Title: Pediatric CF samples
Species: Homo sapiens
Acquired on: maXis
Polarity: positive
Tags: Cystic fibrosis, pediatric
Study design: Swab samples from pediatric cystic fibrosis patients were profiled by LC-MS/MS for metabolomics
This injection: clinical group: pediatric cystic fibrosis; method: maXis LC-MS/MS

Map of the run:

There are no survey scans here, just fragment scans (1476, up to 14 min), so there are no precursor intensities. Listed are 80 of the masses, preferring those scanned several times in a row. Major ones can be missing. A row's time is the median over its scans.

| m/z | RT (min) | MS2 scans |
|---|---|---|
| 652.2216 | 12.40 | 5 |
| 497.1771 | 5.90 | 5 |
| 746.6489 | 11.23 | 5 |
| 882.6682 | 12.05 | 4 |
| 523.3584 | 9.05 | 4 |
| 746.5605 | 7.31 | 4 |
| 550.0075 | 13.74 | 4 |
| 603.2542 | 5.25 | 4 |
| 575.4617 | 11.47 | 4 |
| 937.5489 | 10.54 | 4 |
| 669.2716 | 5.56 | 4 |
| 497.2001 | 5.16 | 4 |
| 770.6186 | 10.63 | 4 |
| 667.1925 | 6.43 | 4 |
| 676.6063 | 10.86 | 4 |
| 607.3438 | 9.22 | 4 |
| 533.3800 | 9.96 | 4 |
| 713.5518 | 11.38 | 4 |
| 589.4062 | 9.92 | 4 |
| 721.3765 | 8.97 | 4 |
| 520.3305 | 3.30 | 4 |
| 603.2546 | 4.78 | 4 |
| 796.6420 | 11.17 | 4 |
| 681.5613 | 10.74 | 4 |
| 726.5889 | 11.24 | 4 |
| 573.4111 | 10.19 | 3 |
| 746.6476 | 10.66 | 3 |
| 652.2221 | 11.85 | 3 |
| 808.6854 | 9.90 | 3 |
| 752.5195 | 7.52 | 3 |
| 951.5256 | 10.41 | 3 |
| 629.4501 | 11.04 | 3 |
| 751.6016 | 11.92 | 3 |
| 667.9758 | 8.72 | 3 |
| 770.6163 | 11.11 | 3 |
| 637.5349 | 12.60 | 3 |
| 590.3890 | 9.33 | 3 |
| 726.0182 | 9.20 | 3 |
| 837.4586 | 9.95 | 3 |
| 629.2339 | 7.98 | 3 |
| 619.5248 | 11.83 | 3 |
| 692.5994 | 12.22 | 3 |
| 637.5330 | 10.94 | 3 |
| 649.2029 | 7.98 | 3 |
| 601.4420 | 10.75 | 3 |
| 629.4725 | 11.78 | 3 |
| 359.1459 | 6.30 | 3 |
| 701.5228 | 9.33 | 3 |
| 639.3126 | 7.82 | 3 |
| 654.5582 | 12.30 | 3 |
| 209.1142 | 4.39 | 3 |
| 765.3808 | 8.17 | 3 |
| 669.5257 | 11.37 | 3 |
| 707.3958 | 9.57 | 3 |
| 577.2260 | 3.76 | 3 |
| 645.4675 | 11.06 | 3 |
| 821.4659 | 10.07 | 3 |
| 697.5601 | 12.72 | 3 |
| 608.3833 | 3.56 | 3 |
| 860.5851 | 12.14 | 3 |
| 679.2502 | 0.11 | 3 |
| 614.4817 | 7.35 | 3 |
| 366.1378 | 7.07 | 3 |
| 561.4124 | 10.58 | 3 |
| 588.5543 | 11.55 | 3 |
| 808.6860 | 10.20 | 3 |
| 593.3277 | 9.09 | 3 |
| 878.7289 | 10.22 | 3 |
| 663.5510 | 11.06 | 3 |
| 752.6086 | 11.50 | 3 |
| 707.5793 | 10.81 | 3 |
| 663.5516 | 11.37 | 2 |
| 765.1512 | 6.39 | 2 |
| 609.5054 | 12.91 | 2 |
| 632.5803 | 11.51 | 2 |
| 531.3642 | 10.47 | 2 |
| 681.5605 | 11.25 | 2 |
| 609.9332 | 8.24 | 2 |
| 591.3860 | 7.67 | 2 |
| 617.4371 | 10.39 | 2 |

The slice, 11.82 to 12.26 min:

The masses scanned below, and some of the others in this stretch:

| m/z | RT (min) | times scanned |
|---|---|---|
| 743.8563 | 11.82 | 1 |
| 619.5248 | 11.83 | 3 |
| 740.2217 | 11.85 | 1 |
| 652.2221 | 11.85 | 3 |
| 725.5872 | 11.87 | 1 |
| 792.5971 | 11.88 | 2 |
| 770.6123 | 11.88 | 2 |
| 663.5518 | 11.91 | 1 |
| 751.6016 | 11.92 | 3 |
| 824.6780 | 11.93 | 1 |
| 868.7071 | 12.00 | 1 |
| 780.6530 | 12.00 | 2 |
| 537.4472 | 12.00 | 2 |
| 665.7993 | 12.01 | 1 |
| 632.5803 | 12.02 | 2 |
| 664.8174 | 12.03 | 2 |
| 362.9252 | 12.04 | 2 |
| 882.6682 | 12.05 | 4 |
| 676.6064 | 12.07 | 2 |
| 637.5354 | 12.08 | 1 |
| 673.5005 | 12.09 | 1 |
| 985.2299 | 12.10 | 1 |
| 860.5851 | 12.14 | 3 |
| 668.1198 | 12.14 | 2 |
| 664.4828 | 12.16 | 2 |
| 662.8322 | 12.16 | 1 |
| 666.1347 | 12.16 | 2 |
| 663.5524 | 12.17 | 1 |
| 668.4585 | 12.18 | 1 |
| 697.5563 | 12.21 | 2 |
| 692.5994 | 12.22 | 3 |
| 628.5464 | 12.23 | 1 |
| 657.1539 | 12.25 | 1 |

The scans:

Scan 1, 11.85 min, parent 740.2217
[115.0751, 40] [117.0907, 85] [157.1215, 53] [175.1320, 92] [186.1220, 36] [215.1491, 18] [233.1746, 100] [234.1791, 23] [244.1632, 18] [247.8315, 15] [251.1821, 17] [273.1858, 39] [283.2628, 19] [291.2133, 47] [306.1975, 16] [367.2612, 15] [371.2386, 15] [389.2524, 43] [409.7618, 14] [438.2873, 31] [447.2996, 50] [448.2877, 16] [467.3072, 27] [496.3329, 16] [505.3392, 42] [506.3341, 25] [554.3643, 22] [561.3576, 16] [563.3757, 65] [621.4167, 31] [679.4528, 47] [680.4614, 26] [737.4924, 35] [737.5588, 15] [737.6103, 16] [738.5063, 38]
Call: Low-mass fragments fit 117.0907 C6H13O2+, 115.0751 C6H11O2+.

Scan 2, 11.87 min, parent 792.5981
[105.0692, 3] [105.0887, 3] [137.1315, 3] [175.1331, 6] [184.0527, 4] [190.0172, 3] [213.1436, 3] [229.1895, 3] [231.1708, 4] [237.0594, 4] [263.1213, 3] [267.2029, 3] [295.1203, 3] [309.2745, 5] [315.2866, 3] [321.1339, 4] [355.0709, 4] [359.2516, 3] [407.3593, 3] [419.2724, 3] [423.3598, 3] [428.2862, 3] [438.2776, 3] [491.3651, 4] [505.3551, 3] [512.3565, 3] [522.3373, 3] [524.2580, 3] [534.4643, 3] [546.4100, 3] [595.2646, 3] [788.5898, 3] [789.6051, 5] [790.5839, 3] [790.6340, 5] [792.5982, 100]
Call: Tentative composition C44H83NNaO9+. Another ion of the same compound would help confirm this.

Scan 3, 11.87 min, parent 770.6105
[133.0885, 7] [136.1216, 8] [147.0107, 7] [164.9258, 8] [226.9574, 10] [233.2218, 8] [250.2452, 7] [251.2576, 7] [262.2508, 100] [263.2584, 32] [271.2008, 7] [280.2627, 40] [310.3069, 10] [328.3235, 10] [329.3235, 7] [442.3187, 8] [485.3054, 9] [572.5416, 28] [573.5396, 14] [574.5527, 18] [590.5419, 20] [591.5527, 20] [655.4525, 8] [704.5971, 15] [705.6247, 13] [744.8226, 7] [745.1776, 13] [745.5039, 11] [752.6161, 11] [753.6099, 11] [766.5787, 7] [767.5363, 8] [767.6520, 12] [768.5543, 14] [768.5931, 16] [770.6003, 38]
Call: Likely formula C44H83NO9 ([M+H]+, ion C44H84NO9+). Likely class: Sphingolipids.
Peak assignments:
  262.2508 C18H32N+
  280.2627 C18H34NO+
  573.5396 C42H69+
  574.5527 C38H72NO2+ (C6H12O7 lost)
  590.5419 C42H70O+•
  753.6099 C44H83NO8+•

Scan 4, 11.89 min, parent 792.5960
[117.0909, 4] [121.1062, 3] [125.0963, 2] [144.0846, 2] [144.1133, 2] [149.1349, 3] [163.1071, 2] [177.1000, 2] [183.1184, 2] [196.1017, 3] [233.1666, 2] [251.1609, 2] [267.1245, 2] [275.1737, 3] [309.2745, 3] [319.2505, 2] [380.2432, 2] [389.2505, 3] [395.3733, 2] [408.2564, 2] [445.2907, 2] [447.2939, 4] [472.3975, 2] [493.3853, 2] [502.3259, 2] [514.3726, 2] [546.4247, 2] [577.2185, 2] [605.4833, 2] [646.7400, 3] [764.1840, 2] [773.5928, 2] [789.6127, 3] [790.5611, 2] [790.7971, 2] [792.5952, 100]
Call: Comes out with scan 3, and together they fit one molecule, C44H83NO9, as [M+H]+ there and [M+Na]+ here. Tentatively the lipid HexCer 38:2;O3 (C44H83NO9, [M+Na]+). Another ion of the same compound would help confirm this.
Peak assignments:
  117.0909 C6H13O2+
  125.0963 C8H13O+
  251.1609 C13H24NaO3+
  267.1245 C17H17NO2+•
  309.2745 C18H38NaO2+
  319.2505 C20H33NO2+•
  380.2432 C21H34NO5+
  408.2564 C19H38NO8+
  445.2907 C25H42NaO5+
  472.3975 C27H54NO5+
  792.5952 C44H83NNaO9+ (precursor)

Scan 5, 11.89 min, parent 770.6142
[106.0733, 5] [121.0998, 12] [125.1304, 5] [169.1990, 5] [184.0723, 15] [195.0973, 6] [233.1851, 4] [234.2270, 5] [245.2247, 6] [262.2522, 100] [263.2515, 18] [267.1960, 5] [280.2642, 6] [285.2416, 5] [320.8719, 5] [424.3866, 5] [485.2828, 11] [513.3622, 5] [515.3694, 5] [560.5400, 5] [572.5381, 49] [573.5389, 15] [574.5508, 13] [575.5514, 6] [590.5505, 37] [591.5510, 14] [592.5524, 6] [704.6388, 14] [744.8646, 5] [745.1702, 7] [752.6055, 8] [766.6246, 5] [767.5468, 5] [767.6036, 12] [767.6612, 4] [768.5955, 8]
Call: Elutes with scan 4, and together they fit one molecule, C44H83NO9, as [M+Na]+ there and [M+H]+ here. [M+H]+ of HexCer 38:2;O3, C44H83NO9.
Peak assignments:
  121.0998 C9H13+
  245.2247 C18H29+
  262.2522 C18H32N+
  267.1960 C16H27O3+
  285.2416 C17H33O3+
  560.5400 C37H70NO2+
  572.5381 C38H70NO2+ (C6H14O7 lost)
  590.5505 C38H72NO3+ (C6H12O6 lost)

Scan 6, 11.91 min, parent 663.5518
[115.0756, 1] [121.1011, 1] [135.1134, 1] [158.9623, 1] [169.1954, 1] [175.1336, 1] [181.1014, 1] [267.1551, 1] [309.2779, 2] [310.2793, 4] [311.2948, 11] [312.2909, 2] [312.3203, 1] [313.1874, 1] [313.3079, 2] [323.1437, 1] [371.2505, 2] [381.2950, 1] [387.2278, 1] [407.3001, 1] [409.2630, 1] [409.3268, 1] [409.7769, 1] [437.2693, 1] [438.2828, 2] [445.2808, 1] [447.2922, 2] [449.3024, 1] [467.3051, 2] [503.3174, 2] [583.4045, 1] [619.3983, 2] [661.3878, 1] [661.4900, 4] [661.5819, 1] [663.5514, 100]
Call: Tentative composition C41H75O6+. A better scan would help confirm this.

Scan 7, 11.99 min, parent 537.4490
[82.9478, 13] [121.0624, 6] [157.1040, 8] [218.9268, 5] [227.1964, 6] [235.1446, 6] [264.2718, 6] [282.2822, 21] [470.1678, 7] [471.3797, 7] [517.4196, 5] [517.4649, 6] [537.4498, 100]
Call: Tentative composition C31H62NaO5+. Another ion of the same compound would help confirm this.

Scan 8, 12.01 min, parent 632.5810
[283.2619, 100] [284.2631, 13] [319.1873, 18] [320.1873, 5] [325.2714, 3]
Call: [M+NH4]+ of C37H74O6; a weak lead is CCCCCCCCCCCCCCCC(=O)OCCOCCOCCOCCOCCCCCCCCCCCCC or something close to it. Likely class: Fatty Acyls.
Peak assignments:
  283.2619 C18H35O2+
Ranked candidates for C37H74O6 [M+NH4]+:
  CCCCCCCCCCCCCCCC(=O)OCCOCCOCCOCCOCCCCCCCCCCCCC (0.39)
  other (0.61)

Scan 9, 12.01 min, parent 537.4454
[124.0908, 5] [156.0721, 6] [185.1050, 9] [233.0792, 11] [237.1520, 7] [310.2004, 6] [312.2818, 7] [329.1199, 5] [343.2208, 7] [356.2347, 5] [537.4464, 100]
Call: Tentative composition C31H62NaO5+. Another ion of the same compound would help confirm this.

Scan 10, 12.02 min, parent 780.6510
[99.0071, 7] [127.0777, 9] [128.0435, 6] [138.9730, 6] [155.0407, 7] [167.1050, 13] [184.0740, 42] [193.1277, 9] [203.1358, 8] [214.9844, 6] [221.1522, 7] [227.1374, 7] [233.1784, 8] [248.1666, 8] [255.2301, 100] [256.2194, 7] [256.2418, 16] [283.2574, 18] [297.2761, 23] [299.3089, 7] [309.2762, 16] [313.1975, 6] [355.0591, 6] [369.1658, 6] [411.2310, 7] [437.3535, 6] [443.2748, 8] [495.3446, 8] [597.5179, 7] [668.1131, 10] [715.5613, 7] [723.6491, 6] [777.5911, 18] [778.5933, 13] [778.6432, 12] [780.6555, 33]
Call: Low-mass fragments fit 99.0071 C4H3O3+.

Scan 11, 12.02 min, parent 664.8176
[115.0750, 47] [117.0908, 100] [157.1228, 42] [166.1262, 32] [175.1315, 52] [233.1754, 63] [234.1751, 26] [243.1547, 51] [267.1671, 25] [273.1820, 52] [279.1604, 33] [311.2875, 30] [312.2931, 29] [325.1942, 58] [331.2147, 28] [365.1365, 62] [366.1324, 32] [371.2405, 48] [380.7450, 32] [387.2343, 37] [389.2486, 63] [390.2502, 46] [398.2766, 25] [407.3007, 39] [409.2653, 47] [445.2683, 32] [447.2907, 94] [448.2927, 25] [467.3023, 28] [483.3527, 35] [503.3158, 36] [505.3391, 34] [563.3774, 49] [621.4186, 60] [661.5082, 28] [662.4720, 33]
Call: Low-mass fragments fit 117.0908 C6H13O2+, 115.0750 C6H11O2+.

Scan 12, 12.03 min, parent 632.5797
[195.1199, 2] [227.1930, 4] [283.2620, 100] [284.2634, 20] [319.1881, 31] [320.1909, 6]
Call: [M+NH4]+ of C37H74O6; a weak lead is CCCCCCCCCCCCCCCC(=O)OCCOCCOCCOCCOCCCCCCCCCCCCC or something close to it. Likely class: Fatty Acyls.
Peak assignments:
  283.2620 C18H35O2+
Ranked candidates for C37H74O6 [M+NH4]+:
  CCCCCCCCCCCCCCCC(=O)OCCOCCOCCOCCOCCCCCCCCCCCCC (0.39)
  other (0.61)

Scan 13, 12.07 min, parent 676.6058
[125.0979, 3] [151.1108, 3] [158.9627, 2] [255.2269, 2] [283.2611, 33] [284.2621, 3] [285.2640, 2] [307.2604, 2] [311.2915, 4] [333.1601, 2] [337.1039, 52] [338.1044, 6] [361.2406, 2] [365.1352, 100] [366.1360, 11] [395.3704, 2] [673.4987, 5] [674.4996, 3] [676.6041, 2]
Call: Tentative composition C39H82NO7+.

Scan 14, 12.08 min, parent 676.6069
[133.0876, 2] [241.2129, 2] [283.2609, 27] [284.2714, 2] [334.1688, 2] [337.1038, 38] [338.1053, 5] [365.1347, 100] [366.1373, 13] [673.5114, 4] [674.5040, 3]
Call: Tentative composition C39H82NO7+.

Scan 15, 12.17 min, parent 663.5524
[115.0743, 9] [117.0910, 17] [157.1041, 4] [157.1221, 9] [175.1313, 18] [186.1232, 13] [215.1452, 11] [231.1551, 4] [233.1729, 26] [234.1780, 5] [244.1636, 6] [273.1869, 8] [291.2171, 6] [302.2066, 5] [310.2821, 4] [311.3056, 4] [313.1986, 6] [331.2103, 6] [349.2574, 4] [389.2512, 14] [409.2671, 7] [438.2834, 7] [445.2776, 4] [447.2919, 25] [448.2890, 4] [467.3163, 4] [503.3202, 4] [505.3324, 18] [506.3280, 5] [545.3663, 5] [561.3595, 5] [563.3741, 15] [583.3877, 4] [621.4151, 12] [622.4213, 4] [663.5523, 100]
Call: Tentative composition C41H75O6+. A better scan would help confirm this.

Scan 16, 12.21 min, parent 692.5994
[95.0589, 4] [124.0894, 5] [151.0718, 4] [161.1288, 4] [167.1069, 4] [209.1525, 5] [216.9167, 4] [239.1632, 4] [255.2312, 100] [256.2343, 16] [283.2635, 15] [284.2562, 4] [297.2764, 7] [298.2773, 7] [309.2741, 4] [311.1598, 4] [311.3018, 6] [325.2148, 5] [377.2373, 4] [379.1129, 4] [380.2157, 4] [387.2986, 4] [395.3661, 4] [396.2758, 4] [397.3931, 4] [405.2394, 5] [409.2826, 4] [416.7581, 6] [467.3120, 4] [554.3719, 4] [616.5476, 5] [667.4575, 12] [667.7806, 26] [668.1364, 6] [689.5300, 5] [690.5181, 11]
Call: Ranked ion formulas (unconfirmed): C39H82NO8+ 0.26.

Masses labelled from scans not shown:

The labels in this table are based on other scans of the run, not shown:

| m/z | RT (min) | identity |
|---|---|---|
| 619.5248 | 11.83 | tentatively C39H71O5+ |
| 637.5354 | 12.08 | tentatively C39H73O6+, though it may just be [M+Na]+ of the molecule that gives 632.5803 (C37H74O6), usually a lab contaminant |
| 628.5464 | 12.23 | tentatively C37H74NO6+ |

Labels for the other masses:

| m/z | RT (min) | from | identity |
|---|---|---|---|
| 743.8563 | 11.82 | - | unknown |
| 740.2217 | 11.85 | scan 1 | unknown |
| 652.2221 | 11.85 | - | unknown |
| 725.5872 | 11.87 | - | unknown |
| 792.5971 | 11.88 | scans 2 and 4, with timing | probably [M+Na]+ of the molecule that gives 770.6123 (HexCer 38:2;O3) |
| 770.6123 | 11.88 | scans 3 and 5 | HexCer 38:2;O3, C44H83NO9 [M+H]+ |
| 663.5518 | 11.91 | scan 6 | tentatively C41H75O6+ |
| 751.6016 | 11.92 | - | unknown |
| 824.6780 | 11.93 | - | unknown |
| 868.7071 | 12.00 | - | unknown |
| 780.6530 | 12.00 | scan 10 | unknown |
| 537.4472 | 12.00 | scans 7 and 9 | tentatively C31H62NaO5+ |
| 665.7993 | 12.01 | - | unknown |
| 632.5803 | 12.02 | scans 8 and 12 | tentatively CCCCCCCCCCCCCCCC(=O)OCCOCCOCCOCCOCCCCCCCCCCCCC or an isomer, C37H74O6 [M+NH4]+, usually a lab contaminant |
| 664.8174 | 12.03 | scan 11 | unknown |
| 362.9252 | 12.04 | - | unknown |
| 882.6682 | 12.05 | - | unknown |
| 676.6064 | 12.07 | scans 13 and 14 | tentatively C39H82NO7+ |
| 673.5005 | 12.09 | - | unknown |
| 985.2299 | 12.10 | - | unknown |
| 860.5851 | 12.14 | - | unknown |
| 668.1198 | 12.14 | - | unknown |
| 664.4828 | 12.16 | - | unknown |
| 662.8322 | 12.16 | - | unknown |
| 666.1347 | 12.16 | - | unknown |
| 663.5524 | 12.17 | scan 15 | tentatively C41H75O6+ |
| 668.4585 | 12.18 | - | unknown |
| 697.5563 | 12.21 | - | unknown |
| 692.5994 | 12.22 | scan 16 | unknown |
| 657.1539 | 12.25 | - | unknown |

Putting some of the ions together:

- At 11.88 min, 2 masses probably come from one molecule, HexCer 38:2;O3 (C44H83NO9): 770.6123 [M+H]+ and 792.5971 [M+Na]+.